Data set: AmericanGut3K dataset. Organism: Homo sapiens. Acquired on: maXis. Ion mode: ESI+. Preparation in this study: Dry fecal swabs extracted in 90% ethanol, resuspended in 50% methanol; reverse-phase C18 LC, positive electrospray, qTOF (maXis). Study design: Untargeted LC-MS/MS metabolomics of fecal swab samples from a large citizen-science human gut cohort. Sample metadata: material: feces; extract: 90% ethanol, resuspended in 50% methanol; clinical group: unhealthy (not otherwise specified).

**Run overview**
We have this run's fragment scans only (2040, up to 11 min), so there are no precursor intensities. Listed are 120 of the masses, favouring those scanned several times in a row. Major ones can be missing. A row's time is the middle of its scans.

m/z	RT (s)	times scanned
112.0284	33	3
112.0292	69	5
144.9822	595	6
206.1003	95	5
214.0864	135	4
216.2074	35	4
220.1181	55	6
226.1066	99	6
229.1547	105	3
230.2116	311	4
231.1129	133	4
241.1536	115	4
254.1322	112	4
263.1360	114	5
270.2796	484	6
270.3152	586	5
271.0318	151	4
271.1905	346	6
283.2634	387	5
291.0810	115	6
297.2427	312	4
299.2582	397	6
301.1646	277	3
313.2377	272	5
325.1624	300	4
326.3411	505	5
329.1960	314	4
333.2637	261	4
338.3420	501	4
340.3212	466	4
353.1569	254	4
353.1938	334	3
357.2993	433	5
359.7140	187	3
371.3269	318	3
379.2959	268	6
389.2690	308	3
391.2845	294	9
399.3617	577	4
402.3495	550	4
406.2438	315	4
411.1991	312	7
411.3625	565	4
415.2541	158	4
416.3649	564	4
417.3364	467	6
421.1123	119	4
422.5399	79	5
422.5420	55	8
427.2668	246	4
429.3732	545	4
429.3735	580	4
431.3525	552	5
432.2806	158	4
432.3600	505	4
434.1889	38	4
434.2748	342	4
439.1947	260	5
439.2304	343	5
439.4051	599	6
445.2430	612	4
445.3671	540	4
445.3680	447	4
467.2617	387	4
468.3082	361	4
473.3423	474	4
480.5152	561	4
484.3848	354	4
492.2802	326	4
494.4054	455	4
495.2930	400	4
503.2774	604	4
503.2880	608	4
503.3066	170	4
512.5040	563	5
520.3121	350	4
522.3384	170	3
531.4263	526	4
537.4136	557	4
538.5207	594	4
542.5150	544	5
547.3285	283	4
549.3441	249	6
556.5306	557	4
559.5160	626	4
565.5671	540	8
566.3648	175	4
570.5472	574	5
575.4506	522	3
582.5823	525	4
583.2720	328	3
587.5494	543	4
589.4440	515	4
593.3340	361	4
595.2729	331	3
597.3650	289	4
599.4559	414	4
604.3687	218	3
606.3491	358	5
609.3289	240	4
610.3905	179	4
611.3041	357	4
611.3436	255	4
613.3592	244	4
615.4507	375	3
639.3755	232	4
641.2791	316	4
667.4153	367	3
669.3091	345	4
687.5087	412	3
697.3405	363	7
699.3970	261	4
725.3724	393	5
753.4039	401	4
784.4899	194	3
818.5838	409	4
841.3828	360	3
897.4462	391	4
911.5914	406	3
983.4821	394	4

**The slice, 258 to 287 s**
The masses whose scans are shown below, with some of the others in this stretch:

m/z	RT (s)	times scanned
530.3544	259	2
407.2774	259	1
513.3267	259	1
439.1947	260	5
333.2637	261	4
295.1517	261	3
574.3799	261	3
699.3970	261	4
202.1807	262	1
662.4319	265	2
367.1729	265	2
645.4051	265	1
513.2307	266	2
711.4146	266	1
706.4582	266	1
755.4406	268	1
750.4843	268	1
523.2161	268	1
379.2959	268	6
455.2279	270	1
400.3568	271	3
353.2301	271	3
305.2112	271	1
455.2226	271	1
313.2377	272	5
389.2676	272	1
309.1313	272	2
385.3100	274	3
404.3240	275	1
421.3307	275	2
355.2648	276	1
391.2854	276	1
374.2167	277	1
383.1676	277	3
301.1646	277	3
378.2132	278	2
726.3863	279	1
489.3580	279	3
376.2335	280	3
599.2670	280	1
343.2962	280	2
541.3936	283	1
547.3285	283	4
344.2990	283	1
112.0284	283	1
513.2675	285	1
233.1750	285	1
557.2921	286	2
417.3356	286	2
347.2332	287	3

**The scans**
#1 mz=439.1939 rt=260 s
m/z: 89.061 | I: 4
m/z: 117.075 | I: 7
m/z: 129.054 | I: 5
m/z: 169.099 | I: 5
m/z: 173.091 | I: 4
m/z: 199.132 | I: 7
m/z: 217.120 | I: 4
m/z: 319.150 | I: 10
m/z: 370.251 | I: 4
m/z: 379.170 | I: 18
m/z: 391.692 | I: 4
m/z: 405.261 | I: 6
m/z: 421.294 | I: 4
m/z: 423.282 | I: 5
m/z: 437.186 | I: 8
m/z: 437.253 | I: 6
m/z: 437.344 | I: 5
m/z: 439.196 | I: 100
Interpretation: Tentative composition C20H32NaO9+. A better scan would help confirm this.

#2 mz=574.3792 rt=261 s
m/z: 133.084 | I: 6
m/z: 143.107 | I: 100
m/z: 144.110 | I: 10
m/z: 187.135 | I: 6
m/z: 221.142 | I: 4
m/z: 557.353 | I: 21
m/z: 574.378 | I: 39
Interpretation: C26H56NO12+; most likely C26H52O12 as [M+NH4]+. No structure assigned. A better scan would help confirm this. Estimated probability 0.92.
Ranked candidates for C26H52O12 [M+NH4]+:
CCCCCC(=O)OCCOCCOCCOCCOCCOCCOCCOCCOCCOCCO (0.39)
CCC(C)(C)C(=O)OCCOCCOCCOCCOCCOCCOCCOCCOCCOCCO (0.09)
not listed (0.52)
Peak formulas, by exact mass:
143.107: C8H15O2+
557.353: C26H53O12+ (loss of NH3)
574.378: precursor

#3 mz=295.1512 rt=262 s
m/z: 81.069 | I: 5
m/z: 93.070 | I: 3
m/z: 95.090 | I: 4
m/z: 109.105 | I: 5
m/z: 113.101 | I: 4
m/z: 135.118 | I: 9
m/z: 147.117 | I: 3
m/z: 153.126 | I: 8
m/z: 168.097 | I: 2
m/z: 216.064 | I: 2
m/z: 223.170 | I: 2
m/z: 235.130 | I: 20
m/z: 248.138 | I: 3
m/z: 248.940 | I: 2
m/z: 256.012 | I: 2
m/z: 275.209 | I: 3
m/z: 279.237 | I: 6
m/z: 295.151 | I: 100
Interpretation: Tentative composition C14H24NaO5+. A better scan would help confirm this.

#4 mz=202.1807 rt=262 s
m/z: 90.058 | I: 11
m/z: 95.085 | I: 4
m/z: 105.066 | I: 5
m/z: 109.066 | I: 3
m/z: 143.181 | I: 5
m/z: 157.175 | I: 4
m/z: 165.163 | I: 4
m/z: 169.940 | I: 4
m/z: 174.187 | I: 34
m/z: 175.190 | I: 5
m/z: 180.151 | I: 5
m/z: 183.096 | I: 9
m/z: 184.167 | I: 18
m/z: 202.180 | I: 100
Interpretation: Composition C11H24NO2+; not identified further. A better scan would help confirm this.

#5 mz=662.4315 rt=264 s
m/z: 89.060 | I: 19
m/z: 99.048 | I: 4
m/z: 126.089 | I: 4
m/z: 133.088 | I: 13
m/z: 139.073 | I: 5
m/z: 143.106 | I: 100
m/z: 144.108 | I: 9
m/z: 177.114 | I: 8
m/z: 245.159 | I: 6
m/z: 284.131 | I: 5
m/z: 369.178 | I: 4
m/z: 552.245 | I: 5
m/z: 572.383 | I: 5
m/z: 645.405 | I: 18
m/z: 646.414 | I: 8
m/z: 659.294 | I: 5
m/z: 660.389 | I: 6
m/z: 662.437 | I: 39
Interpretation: Composition C30H64NO14+; not identified further. A better scan would help confirm this. Estimated probability 0.94.
Peak formulas, by exact mass:
89.060: C4H9O2+
133.088: C9H11N+•
143.106: C8H15O2+
645.405: C30H61O14+ (loss of NH3)
662.437: precursor

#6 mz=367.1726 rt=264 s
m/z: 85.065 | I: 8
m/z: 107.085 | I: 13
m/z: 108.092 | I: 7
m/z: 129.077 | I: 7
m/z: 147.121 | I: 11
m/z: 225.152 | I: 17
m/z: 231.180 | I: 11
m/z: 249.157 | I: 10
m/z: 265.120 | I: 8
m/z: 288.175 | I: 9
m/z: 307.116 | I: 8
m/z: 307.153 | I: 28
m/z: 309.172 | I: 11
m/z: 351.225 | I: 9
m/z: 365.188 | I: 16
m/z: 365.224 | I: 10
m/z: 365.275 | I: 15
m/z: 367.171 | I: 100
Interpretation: Low-mass fragments fit 85.065 C5H9O+. No confident formula. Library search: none.

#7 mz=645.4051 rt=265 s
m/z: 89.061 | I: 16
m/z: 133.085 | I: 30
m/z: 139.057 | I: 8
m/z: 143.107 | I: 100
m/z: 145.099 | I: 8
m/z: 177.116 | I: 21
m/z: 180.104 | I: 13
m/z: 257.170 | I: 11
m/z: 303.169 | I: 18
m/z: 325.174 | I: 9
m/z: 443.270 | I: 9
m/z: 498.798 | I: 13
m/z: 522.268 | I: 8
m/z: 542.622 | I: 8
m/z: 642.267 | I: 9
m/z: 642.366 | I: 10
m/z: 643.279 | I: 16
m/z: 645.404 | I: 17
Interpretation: Composition C30H61O14+; not identified further. A better scan would help confirm this. Estimated probability 0.94.
Peak formulas, by exact mass:
89.061: C4H9O2+
133.085: C6H13O3+
143.107: C8H15O2+
645.404: precursor

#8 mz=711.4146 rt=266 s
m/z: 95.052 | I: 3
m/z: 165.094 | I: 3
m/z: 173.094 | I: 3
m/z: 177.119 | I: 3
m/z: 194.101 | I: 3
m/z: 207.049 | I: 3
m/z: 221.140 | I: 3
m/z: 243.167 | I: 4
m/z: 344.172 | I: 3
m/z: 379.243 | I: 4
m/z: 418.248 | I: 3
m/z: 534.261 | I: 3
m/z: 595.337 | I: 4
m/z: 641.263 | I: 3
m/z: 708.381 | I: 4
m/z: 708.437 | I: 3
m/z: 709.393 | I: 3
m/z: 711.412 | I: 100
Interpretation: Tentative composition C32H64NaO15+. This ion alone may not settle the call.

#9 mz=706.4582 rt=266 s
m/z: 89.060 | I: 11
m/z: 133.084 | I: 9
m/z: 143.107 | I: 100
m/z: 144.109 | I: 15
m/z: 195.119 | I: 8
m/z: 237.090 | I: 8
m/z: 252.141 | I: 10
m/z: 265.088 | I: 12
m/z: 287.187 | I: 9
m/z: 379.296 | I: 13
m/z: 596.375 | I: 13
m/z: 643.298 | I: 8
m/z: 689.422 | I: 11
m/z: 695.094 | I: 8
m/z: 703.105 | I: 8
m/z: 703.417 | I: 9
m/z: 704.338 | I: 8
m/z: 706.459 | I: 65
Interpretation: Tentative composition C32H68NO15+. A better scan would help confirm this. Estimated probability 0.79.
Peak formulas, by exact mass:
89.060: C4H9O2+
143.107: C8H15O2+
237.090: C16H13O2+
706.459: precursor

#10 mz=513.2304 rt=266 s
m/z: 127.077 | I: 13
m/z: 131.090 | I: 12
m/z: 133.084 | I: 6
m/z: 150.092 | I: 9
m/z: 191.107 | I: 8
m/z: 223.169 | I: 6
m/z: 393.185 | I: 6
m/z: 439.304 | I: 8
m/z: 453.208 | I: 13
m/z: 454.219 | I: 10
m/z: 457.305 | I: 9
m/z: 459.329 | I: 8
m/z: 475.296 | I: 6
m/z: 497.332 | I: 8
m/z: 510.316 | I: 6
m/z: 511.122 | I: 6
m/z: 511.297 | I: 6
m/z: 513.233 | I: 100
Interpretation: Tentative composition C23H38NaO11+.

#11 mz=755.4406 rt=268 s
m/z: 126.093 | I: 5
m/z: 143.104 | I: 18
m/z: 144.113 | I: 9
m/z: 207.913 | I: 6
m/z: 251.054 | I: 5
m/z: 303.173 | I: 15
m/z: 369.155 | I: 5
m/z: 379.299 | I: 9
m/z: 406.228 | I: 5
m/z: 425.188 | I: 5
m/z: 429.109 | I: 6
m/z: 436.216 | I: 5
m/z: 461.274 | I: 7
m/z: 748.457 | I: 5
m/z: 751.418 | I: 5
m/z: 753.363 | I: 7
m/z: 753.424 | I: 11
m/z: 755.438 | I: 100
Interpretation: Tentative composition C34H68NaO16+. This ion alone may not settle the call.

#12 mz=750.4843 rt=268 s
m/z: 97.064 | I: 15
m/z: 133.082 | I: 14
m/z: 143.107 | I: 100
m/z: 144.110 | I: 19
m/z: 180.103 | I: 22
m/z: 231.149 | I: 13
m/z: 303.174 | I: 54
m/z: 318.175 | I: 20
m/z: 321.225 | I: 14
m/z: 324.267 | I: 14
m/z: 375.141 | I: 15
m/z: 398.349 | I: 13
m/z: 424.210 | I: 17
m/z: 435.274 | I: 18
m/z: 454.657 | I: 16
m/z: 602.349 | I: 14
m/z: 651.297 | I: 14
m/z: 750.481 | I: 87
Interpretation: Tentative composition C34H72NO16+. A better scan would help confirm this.

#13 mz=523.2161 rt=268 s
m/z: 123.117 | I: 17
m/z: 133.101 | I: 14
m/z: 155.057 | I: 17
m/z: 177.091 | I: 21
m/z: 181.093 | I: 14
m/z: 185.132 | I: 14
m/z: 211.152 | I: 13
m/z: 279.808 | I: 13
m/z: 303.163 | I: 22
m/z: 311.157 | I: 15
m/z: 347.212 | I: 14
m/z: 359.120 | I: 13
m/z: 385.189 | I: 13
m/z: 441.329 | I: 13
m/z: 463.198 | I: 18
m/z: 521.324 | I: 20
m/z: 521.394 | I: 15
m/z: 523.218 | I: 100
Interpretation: Tentative composition C24H36NaO11+. A better scan would help confirm this.

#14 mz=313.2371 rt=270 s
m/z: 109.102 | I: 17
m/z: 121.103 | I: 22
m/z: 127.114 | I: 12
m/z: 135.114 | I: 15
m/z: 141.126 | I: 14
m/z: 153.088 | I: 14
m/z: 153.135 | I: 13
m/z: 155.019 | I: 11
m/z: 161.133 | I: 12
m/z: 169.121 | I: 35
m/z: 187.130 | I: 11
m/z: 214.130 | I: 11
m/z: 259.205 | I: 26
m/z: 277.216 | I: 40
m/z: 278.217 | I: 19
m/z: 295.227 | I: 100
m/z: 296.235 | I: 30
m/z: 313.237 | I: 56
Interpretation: C18H33O4+; most likely C18H32O4 as [M+H]+. No structure assigned.

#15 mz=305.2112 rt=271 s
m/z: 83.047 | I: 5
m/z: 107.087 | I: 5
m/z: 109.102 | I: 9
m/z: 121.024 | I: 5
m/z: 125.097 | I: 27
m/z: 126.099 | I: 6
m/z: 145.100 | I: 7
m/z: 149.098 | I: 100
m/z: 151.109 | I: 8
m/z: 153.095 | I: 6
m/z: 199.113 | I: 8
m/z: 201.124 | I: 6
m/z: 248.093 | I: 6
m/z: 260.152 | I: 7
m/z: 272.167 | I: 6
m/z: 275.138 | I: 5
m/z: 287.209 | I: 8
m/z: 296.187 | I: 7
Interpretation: Composition C19H29O3+; not identified further. Much of the strong signal is not assigned to this ion.

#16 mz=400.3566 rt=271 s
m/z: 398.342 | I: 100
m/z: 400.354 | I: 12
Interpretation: Composition C27H46NO+; not identified further. A better scan would help confirm this.

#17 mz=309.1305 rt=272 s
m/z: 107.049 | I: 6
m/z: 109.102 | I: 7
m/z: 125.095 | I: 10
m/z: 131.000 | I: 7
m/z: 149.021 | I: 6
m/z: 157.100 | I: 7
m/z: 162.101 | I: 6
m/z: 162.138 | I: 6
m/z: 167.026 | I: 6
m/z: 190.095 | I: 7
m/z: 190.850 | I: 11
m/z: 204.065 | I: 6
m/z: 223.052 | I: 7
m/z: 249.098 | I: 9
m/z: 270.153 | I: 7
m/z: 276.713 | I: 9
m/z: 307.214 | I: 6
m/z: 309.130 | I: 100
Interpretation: Tentative composition C14H22NaO6+. A better scan would help confirm this.

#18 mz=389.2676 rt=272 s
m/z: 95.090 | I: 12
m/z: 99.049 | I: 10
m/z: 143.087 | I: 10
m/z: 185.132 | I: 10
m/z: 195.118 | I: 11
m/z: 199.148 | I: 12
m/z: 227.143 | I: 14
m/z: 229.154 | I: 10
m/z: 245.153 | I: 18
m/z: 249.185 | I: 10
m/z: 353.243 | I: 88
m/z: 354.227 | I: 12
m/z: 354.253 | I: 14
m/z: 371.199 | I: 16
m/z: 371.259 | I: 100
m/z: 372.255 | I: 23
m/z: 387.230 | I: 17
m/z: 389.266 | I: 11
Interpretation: Composition C24H37O4+; not identified further. A better scan would help confirm this.

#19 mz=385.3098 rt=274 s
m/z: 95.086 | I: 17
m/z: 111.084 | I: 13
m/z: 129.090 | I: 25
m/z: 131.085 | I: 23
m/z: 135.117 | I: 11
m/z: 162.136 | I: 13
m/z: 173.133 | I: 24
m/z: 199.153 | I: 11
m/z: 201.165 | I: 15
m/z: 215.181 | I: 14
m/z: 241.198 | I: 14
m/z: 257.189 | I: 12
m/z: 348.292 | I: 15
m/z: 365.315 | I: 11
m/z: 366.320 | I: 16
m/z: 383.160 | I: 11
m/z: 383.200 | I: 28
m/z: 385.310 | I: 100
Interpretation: Tentative composition C26H41O2+. A better scan would help confirm this.

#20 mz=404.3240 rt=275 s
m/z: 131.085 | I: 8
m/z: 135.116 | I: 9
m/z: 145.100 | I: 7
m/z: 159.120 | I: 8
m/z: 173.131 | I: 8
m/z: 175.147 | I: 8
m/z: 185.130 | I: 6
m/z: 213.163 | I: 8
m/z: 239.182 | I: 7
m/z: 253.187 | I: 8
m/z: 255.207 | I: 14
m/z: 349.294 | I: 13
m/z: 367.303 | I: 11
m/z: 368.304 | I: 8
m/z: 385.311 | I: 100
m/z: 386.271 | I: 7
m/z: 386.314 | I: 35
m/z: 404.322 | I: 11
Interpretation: Composition C26H43O3+; not identified further. The selected precursor is its M+1 isotope peak. Estimated probability 0.93.

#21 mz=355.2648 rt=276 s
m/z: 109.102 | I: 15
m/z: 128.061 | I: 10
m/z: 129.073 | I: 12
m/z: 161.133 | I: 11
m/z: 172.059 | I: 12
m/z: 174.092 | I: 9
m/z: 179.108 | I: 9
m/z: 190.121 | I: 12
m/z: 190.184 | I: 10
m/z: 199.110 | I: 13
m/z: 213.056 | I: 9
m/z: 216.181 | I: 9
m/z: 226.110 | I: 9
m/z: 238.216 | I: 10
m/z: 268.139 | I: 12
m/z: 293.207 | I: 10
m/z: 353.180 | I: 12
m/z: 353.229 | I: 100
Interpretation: Low-mass fragments fit 109.102 C8H13+. No confident formula. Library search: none.

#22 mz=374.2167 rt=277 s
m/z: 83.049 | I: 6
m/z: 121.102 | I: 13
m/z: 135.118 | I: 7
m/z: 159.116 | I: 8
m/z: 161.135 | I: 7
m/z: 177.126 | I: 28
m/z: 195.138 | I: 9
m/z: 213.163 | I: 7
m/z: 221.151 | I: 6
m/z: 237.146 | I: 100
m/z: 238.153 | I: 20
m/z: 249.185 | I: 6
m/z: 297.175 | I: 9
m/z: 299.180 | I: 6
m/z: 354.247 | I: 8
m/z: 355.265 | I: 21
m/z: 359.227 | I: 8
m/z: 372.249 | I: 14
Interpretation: Composition C18H32NO7+; not identified further. A better scan would help confirm this.

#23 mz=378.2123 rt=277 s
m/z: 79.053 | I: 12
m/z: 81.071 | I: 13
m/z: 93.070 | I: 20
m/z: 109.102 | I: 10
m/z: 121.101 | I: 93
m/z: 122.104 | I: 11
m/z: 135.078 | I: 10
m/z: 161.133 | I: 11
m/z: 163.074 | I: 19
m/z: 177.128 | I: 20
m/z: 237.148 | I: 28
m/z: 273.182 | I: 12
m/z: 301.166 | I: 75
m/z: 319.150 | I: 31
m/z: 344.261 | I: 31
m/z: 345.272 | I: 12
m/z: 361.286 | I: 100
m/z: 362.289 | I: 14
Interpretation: C17H32NO8+; most likely C17H28O8 as [M+NH4]+. No structure assigned.

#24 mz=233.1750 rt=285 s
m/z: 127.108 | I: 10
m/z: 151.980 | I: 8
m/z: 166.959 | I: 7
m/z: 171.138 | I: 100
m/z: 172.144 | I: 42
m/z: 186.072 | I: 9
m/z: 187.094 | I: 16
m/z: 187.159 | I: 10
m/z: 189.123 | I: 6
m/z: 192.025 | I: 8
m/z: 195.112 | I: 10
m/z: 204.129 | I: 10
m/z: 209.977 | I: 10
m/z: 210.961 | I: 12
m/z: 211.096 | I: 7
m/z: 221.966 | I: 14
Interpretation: C12H25O4+; most likely C12H24O4 as [M+H]+. No structure assigned. Much of the strong signal is not assigned to this ion.

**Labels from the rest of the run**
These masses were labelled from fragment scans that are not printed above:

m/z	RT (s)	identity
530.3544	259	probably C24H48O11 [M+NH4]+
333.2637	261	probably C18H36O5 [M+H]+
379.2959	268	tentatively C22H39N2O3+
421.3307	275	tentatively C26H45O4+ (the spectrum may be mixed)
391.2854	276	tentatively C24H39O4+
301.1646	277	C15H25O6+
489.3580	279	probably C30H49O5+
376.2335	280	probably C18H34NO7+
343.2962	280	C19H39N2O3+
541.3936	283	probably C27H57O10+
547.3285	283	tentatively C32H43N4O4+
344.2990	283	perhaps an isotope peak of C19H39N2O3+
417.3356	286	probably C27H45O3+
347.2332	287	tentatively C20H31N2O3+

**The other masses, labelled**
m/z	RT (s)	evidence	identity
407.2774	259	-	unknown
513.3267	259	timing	probably [M+H]+ of the molecule that gives 530.3544 (C24H48O11)
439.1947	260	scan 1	tentatively C20H32NaO9+
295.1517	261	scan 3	tentatively C14H24NaO5+
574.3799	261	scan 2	probably C26H52O12 [M+NH4]+
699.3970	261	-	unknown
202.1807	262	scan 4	probably C11H24NO2+
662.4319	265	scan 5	probably C30H64NO14+
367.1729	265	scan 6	unknown
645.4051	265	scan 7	probably C30H61O14+
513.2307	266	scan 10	tentatively C23H38NaO11+
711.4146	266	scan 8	tentatively C32H64NaO15+
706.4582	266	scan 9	tentatively C32H68NO15+
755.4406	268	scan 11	tentatively C34H68NaO16+
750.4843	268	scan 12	tentatively C34H72NO16+
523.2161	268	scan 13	tentatively C24H36NaO11+
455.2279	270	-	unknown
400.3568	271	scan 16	probably C27H46NO+
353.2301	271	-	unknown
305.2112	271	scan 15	probably C19H29O3+ (the spectrum may be mixed)
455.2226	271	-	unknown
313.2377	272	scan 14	probably C18H32O4 [M+H]+
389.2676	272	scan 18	probably C24H37O4+
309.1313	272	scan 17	tentatively C14H22NaO6+
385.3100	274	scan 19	tentatively C26H41O2+
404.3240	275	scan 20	perhaps an isotope peak of C26H43O3+
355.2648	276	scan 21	unknown
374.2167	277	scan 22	probably C18H32NO7+
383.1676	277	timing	probably [M+Na]+ of the molecule that gives 378.2132 (C17H28O8)
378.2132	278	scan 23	probably C17H28O8 [M+NH4]+
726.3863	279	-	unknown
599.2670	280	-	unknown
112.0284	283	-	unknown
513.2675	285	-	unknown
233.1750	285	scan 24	probably C12H24O4 [M+H]+ (the spectrum may be mixed)
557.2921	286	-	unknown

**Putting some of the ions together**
- At 259 s, 2 masses probably come from one molecule, C24H48O11: 530.3544 [M+NH4]+ and 513.3267 [M+H]+.
- At 278 s, 2 masses probably come from one molecule, C17H28O8: 378.2132 [M+NH4]+ and 383.1676 [M+Na]+.